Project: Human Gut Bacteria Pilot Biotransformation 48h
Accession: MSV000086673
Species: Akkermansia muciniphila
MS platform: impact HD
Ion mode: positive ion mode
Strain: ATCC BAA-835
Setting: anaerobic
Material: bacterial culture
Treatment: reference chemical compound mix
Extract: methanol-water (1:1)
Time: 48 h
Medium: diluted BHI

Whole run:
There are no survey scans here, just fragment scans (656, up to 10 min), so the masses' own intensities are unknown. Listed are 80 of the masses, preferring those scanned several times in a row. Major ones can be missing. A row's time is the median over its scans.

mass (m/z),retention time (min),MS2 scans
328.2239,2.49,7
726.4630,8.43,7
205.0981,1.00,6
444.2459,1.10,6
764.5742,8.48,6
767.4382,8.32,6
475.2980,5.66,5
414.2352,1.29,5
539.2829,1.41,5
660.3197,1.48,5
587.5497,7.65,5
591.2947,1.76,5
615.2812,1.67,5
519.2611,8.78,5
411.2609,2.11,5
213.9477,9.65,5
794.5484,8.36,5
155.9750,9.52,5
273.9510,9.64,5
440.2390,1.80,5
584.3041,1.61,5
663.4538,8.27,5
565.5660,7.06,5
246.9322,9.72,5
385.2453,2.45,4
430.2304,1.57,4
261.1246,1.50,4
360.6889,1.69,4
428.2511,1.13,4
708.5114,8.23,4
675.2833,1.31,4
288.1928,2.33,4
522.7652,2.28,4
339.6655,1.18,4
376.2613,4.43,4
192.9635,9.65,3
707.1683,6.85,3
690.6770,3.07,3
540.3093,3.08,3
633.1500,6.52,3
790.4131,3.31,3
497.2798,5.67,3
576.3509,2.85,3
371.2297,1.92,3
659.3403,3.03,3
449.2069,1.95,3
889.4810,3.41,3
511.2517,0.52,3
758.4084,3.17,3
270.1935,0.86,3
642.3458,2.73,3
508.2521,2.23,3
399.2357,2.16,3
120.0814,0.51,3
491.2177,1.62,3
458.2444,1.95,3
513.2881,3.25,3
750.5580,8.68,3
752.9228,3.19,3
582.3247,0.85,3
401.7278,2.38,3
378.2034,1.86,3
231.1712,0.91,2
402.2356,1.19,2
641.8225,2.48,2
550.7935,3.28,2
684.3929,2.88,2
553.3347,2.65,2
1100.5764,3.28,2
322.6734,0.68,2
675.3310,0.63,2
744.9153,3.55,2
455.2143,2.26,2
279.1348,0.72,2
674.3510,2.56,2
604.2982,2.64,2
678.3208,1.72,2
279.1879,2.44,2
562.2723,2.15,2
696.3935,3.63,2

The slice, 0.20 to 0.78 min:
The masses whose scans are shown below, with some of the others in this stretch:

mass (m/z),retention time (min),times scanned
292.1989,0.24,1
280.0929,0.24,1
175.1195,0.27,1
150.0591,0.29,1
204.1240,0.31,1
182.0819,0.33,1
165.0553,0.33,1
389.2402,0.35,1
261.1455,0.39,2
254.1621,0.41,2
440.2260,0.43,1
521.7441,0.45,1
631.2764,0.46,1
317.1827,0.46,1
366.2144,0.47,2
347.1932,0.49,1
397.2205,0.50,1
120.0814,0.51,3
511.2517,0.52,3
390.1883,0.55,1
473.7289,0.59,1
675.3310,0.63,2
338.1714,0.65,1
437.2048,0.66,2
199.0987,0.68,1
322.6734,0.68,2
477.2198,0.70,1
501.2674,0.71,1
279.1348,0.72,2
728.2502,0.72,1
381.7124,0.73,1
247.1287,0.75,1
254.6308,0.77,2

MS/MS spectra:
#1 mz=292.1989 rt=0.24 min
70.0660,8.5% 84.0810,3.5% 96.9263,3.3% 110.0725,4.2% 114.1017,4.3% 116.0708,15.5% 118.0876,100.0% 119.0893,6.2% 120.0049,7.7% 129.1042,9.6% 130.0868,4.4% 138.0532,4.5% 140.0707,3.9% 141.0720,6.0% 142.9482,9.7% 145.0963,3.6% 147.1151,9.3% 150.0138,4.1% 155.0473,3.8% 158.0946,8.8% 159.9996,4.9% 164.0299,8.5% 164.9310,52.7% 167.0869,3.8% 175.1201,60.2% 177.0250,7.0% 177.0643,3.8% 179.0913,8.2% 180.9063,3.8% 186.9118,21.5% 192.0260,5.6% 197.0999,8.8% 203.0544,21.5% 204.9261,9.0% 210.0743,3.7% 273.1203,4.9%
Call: By mass alone: 116.0708 C5H10NO2+, 70.0660 C4H8N+. No formula scored well. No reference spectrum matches.

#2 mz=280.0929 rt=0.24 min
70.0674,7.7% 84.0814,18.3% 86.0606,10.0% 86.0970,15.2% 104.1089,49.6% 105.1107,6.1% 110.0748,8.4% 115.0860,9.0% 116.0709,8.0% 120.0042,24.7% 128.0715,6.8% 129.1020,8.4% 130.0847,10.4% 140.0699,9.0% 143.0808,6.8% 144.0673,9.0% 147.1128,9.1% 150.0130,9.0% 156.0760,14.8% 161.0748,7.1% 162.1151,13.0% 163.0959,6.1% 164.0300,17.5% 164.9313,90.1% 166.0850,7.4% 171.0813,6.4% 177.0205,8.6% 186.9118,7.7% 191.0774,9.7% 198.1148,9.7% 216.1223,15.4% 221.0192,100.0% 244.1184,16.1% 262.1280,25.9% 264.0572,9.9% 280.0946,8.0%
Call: Tentatively Glycero-3-phosphocholine, C[N+](C)(C)CCOP(=O)([O-])OCC(O)CO (C8H20NO6P, [M+Na]+).

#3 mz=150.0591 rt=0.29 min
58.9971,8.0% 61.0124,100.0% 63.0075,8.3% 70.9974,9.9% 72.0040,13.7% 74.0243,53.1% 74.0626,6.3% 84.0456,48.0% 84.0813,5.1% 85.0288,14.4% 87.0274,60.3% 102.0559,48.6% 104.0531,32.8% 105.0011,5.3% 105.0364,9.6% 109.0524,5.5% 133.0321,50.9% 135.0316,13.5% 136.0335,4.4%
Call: [M+H]+ of C5H11NO2S: Methionine, CSCCC(N)C(=O)O.
Structure candidates for C5H11NO2S [M+H]+, most likely first:
0.96 Methionine, CSCCC(N)C(=O)O
0.04 none of these
Annotated peaks:
74.0243 C2H4NO2+ loss of C3H8S
84.0456 C4H6NO+
84.0813 C5H10N+ loss of H2O2S
85.0288 C4H5O2+
87.0274 C4H7S+ loss of CH5NO2
102.0559 C4H8NO2+ loss of CH4S
104.0531 C4H10NS+ loss of CH2O2
105.0011 C3H5O2S+ loss of C2H7N
133.0321 C5H9O2S+ loss of NH3

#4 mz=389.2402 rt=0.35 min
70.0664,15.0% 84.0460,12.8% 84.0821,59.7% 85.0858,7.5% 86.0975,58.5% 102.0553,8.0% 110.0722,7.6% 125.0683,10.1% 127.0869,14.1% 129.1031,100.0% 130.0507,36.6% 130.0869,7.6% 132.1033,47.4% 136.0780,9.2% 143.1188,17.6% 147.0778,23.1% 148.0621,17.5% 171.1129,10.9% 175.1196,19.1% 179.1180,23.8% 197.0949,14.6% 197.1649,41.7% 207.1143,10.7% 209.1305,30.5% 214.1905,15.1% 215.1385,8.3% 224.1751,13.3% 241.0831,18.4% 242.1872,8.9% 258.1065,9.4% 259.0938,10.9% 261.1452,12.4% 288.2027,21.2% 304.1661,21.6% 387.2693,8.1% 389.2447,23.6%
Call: Likely formula C17H32N4O6 ([M+H]+, ion C17H33N4O6+).
Structure candidates for C17H32N4O6 [M+H]+, most likely first:
0.15 Lys-Ile-Glu, CCC(C)C(NC(=O)C(N)CCCCN)C(=O)NC(CCC(=O)O)C(=O)O
0.11 Ile-Lys-Glu, CCC(C)C(N)C(=O)NC(CCCCN)C(=O)NC(CCC(=O)O)C(=O)O
0.09 glutamylisoleucyllysine, CCC(C)C(NC(=O)C(N)CCC(=O)O)C(=O)NC(CCCCN)C(=O)O
0.07 Lys-Leu-Glu, CC(C)CC(NC(=O)C(N)CCCCN)C(=O)NC(CCC(=O)O)C(=O)O
0.58 none of these
Annotated peaks:
70.0664 C4H8N+
84.0821 C5H10N+
86.0975 C5H12N+
102.0553 C4H8NO2+
110.0722 C5H8N3+
127.0869 C6H11N2O+
129.1031 C6H13N2O+
130.0507 C5H8NO3+
130.0869 C6H12NO2+
132.1033 C6H14NO2+
143.1188 C7H15N2O+
147.0778 C5H11N2O3+
148.0621 C5H10NO4+
171.1129 C8H15N2O2+
175.1196 C6H15N4O2+
179.1180 C10H15N2O+
197.0949 C12H11N3+•
197.1649 C11H21N2O+
207.1143 C11H15N2O2+
209.1305 C11H17N2O2+
242.1872 C12H24N3O2+
259.0938 C10H15N2O6+
261.1452 C11H21N2O5+
304.1661 C16H22N3O3+
389.2447 C17H33N4O6+ precursor

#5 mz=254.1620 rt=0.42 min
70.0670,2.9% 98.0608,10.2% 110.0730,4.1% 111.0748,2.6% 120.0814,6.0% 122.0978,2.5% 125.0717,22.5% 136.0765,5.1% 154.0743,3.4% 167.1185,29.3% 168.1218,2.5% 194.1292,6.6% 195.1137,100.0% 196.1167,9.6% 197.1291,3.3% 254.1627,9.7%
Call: [M+H]+ of C11H19N5O2; a weak lead is Verpacamide A, NC(N)=NCCCC1NC(=O)C2CCCN2C1=O or something close to it. Likely class: Carboxylic acids and derivatives.
Annotated peaks:
98.0608 C5H8NO+
120.0814 C8H10N+
125.0717 C6H9N2O+
136.0765 C8H10NO+
167.1185 C9H15N2O+ loss of C2H5N3O
194.1292 C10H16N3O+ loss of CH4N2O
195.1137 C10H15N2O2+ loss of CH5N3

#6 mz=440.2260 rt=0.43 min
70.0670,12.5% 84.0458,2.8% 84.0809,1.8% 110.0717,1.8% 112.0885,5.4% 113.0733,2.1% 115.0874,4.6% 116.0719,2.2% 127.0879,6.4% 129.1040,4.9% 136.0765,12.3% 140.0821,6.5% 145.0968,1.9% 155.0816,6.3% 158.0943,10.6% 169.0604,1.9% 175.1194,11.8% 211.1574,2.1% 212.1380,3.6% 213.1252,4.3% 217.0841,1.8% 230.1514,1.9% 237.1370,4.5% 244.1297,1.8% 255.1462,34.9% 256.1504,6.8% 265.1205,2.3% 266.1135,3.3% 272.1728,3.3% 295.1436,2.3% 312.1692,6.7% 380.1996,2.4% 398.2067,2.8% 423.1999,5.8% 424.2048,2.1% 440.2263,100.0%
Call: Likely formula C18H29N7O6 ([M+H]+, ion C18H30N7O6+).
Structure candidates for C18H29N7O6 [M+H]+, most likely first:
0.12 N=C(N)NCCCC(NC(=O)C1CCCN1C(=O)CNC(=O)C1CCC(=O)N1)C(=O)O (in silico)
0.88 none of these
Annotated peaks:
84.0809 C5H10N+
110.0717 C5H8N3+
115.0874 C5H11N2O+
116.0719 C5H10NO2+
127.0879 C6H11N2O+
136.0765 C8H10NO+
140.0821 C6H10N3O+
155.0816 C7H11N2O2+
175.1194 C6H15N4O2+
213.1252 C10H17N2O3+
217.0841 C9H9N6O+
230.1514 C10H20N3O3+
237.1370 C13H19NO3+•
244.1297 C10H18N3O4+
255.1462 C11H19N4O3+
265.1205 C13H17N2O4+
272.1728 C11H22N5O3+
312.1692 C13H22N5O4+
398.2067 C17H28N5O6+ loss of CH2N2
423.1999 C18H27N6O6+ loss of NH3
440.2263 C18H30N7O6+ precursor

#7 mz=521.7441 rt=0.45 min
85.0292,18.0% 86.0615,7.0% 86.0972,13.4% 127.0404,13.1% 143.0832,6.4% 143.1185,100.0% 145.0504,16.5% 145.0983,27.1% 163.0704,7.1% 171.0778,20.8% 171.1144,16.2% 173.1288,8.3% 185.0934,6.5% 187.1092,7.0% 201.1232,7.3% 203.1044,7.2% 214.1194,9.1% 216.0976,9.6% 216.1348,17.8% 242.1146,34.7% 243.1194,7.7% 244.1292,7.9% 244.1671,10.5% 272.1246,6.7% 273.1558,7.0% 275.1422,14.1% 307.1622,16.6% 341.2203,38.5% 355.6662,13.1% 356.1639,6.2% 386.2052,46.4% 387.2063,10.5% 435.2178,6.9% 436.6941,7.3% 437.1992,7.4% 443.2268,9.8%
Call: By mass alone: 145.0983 C6H13N2O2+, 145.0504 C6H9O4+, 143.1185 C7H15N2O+, 86.0972 C5H12N+, 85.0292 C4H5O2+. No formula scored well. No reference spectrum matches.

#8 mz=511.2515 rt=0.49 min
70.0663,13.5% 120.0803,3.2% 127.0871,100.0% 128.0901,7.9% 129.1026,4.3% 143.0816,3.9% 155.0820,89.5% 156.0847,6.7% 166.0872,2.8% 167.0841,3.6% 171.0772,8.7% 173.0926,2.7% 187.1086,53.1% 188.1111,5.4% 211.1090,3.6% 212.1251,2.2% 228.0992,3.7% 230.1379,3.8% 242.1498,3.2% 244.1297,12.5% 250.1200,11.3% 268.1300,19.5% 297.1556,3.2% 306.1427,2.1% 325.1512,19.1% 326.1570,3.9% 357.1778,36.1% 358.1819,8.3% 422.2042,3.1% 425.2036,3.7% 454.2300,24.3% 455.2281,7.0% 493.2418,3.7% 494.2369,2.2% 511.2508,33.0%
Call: [M+H]+ of C22H34N6O8; a weak lead is CC(NC(=O)C1CCCN1C(=O)CNC(=O)C1CC(O)CN1C(=O)C1CCCN1C(=O)CN)C(=O)O or something close to it.
Annotated peaks:
70.0663 C4H8N+
127.0871 C6H11N2O+
129.1026 C6H13N2O+
155.0820 C7H11N2O2+
171.0772 C7H11N2O3+
187.1086 C8H15N2O3+
244.1297 C10H18N3O4+
250.1200 C12H16N3O3+
268.1300 C12H18N3O4+
325.1512 C14H21N4O5+
357.1778 C15H25N4O6+
454.2300 C20H32N5O7+ loss of C2H3NO
455.2281 C19H31N6O7+ loss of C3H4O
511.2508 C22H35N6O8+ precursor

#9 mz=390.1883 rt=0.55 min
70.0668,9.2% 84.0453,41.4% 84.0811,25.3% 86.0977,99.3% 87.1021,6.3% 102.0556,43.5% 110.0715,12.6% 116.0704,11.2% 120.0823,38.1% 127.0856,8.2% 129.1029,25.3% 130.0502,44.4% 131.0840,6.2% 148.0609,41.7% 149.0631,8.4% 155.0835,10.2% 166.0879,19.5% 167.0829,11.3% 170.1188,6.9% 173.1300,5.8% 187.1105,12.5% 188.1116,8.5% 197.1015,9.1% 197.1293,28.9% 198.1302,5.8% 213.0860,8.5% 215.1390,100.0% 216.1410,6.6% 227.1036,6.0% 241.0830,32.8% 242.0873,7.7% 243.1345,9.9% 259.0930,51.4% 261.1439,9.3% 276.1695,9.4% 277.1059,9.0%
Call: The ion is C16H28N3O8+. Likely class: Polypeptides.
Annotated peaks:
84.0453 C4H6NO+
84.0811 C5H10N+
86.0977 C5H12N+
102.0556 C4H8NO2+
110.0715 C5H8N3+
116.0704 C5H10NO2+
120.0823 C8H10N+
129.1029 C6H13N2O+
130.0502 C5H8NO3+
148.0609 C5H10NO4+
166.0879 C9H12NO2+
167.0829 C8H11N2O2+
170.1188 C9H16NO2+
173.1300 C8H17N2O2+
187.1105 C11H13N3+•
197.1293 C10H17N2O2+
227.1036 C10H15N2O4+
241.0830 C10H13N2O5+
243.1345 C11H19N2O4+
259.0930 C10H15N2O6+

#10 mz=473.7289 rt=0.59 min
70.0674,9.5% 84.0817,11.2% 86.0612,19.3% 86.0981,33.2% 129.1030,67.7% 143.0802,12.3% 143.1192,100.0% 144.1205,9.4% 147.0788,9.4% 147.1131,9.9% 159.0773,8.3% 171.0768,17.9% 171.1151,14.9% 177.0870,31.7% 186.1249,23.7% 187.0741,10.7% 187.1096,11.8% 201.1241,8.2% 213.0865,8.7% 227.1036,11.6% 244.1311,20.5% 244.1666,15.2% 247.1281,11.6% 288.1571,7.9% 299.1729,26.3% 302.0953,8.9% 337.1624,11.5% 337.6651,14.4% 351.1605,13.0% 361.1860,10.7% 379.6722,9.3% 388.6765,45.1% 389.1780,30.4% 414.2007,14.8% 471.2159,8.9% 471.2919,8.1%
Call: By mass alone: 171.0768 C7H11N2O3+, 159.0773 C6H11N2O3+, 147.1131 C6H15N2O2+, 143.1192 C7H15N2O+, 129.1030 C6H13N2O+, 84.0817 C5H10N+. No formula scored well. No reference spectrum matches.

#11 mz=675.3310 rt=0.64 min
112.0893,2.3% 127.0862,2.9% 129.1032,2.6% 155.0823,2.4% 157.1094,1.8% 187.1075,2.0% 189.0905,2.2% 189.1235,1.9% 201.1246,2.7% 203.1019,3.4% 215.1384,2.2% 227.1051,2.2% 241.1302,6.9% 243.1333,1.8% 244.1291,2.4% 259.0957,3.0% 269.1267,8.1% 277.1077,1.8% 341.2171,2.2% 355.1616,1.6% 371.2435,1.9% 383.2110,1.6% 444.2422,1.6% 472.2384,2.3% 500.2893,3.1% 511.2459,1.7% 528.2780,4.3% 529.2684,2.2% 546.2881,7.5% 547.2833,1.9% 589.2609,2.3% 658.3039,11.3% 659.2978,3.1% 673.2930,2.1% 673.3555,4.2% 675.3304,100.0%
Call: Likely formula C27H46N8O12 ([M+H]+, ion C27H47N8O12+). A better scan would help confirm this.
Structure candidates for C27H46N8O12 [M+H]+, most likely first:
0.13 CC(C)CC(NC(=O)C(CCC(=O)O)NC(=O)C(N)CCCN=C(N)N)C(=O)NC(CCC(=O)O)C(=O)NC(CCC(=O)O)C(=O)O
0.04 CCC(C)C(NC(=O)C(CCC(=O)O)NC(=O)C(N)CCCNC(=N)N)C(=O)NC(CCC(=O)O)C(=O)NC(CCC(=O)O)C(=O)O (in silico)
0.83 none of these
Annotated peaks:
129.1032 C6H13N2O+
155.0823 C7H11N2O2+
157.1094 C6H13N4O+
189.0905 C10H11N3O+•
189.1235 C8H17N2O3+
201.1246 C9H17N2O3+
227.1051 C11H11N6+
244.1291 C8H16N6O3+•
259.0957 C11H11N6O2+
277.1077 C15H17O5+
341.2171 C11H29N6O6+
472.2384 C15H34N7O10+
589.2609 C22H37N8O11+ loss of C5H10O
675.3304 C27H47N8O12+ precursor

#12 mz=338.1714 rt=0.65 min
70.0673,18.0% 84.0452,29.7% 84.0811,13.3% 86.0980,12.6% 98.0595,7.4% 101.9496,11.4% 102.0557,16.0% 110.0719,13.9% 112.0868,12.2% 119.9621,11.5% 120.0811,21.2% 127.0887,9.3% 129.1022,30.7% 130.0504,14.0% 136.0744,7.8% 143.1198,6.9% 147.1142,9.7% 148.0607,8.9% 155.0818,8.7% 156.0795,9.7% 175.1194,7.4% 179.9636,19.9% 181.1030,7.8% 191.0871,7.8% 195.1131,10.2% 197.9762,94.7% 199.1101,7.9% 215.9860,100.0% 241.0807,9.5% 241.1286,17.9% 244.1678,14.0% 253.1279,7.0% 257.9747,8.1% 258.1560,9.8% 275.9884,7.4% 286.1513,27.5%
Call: Tentative composition C16H24N3O5+. This spectrum alone may not be enough to confirm it. Some main peaks are unassigned, so the spectrum may be mixed.

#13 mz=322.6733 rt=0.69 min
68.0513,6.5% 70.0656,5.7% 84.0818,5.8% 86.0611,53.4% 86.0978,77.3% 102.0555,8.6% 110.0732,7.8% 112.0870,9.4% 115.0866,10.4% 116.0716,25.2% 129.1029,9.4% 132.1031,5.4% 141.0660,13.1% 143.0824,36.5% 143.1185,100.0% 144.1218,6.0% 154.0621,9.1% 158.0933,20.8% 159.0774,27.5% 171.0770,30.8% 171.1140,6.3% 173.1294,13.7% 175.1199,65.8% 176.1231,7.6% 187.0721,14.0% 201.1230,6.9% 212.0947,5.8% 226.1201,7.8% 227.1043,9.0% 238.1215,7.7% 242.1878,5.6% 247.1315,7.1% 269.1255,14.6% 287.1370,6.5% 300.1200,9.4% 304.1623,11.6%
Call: By mass alone: 116.0716 C5H10NO2+, 115.0866 C5H11N2O+, 112.0870 C5H10N3+, 102.0555 C4H8NO2+, 86.0611 C4H8NO+, 84.0818 C5H10N+, 70.0656 C4H8N+. No formula scored well. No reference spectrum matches.

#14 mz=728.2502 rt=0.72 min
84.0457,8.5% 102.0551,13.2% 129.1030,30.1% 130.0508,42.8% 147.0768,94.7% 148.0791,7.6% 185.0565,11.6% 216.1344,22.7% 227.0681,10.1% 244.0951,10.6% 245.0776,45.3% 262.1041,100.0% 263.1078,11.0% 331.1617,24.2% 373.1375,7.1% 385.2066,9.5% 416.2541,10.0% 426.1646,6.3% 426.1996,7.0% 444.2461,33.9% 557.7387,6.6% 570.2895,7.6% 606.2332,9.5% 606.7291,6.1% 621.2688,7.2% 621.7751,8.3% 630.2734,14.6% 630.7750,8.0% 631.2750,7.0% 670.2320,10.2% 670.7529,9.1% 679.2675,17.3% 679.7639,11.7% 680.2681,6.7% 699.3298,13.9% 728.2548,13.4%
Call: Mass differences fit H3PO4 to 630.2734. By mass alone: 147.0768 C5H11N2O3+, 130.0508 C5H8NO3+, 129.1030 C6H13N2O+, 102.0551 C4H8NO2+. No formula scored well. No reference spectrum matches.

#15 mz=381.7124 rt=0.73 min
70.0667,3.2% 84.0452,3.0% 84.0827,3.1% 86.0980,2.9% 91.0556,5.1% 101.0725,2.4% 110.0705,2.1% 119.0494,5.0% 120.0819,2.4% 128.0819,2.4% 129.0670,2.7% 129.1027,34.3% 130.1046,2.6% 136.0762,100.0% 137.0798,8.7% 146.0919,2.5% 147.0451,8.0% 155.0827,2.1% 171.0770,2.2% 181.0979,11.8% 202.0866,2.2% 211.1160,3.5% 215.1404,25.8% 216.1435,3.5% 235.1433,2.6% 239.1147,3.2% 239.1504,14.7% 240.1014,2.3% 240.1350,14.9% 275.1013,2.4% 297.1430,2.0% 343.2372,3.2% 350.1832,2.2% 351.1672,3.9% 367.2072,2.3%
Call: By mass alone: 136.0762 C8H10NO+, 129.1027 C6H13N2O+. Commonly read as 136.0762 (tyrosine immonium), though other structures fit. No formula scored well. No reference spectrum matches.

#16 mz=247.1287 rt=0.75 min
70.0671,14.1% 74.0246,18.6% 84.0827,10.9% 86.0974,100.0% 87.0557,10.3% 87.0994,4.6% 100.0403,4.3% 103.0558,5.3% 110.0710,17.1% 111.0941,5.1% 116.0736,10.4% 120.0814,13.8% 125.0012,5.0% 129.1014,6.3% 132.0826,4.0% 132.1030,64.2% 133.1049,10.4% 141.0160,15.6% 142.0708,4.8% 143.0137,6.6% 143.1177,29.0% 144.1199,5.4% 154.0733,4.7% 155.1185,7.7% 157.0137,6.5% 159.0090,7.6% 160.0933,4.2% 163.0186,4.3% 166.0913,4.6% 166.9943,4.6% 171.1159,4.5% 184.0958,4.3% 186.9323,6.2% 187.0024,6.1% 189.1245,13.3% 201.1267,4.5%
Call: [M+H]+ of C10H18N2O5; a weak lead is aspartylleucine, CC(C)CC(NC(=O)C(N)CC(=O)O)C(=O)O or something close to it. Likely class: Carboxylic acids and derivatives. A better scan would help confirm this.
Structure candidates for C10H18N2O5 [M+H]+, most likely first:
0.20 aspartylleucine, CC(C)CC(NC(=O)C(N)CC(=O)O)C(=O)O
0.05 beta-Aspartylleucine, CC(C)CC(NC(=O)CC(N)C(=O)O)C(=O)O
0.04 Asp-Ile, CCC(C)C(NC(=O)C(N)CC(=O)O)C(=O)O
0.03 2-[(2-amino-3-carboxypropanoyl)amino]hexanoic acid, CCCCC(NC(=O)C(N)CC(=O)O)C(=O)O
0.03 Leu-Asp, CC(C)CC(N)C(=O)NC(CC(=O)O)C(=O)O
0.65 none of these
Annotated peaks:
74.0246 C2H4NO2+
86.0974 C5H12N+
87.0557 C3H7N2O+
100.0403 C4H6NO2+
120.0814 C8H10N+
132.1030 C6H14NO2+
143.1177 C7H15N2O+
155.1185 C8H15N2O+ loss of C2H4O4
189.1245 C8H17N2O3+ loss of C2H2O2

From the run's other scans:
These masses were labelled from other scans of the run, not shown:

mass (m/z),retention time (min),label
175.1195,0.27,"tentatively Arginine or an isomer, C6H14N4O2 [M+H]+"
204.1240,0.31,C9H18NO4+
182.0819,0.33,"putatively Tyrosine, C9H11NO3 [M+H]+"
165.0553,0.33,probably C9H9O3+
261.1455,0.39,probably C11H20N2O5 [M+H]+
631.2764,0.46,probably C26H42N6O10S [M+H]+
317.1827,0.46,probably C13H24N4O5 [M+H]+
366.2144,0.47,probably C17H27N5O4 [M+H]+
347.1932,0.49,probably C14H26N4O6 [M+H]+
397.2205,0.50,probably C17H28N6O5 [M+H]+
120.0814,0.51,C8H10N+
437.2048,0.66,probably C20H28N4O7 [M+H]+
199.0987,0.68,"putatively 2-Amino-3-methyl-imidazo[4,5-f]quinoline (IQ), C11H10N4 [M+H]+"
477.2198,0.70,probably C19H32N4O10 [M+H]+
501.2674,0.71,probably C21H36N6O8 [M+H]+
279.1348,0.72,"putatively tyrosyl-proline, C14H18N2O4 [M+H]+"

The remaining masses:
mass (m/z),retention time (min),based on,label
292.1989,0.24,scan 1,unassigned
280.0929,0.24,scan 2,"tentatively Glycero-3-phosphocholine, C8H20NO6P [M+Na]+"
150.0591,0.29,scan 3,"Methionine, C5H11NO2S [M+H]+"
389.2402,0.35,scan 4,probably C17H32N4O6 [M+H]+
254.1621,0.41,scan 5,"tentatively Verpacamide A or an isomer, C11H19N5O2 [M+H]+"
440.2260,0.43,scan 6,probably C18H29N7O6 [M+H]+
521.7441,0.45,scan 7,unassigned
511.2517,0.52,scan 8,"tentatively CC(NC(=O)C1CCCN1C(=O)CNC(=O)C1CC(O)CN1C(=O)C1CCCN1C(=O)CN)C(=O)O or an isomer, C22H34N6O8 [M+H]+"
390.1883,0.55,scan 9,C16H28N3O8+
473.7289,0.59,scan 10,unassigned
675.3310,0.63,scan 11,probably C27H46N8O12 [M+H]+
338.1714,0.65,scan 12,tentatively C16H24N3O5+ (the spectrum may be mixed)
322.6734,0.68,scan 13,unassigned
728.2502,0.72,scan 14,unassigned
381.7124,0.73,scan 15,unassigned
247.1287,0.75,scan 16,"tentatively aspartylleucine or an isomer, C10H18N2O5 [M+H]+"
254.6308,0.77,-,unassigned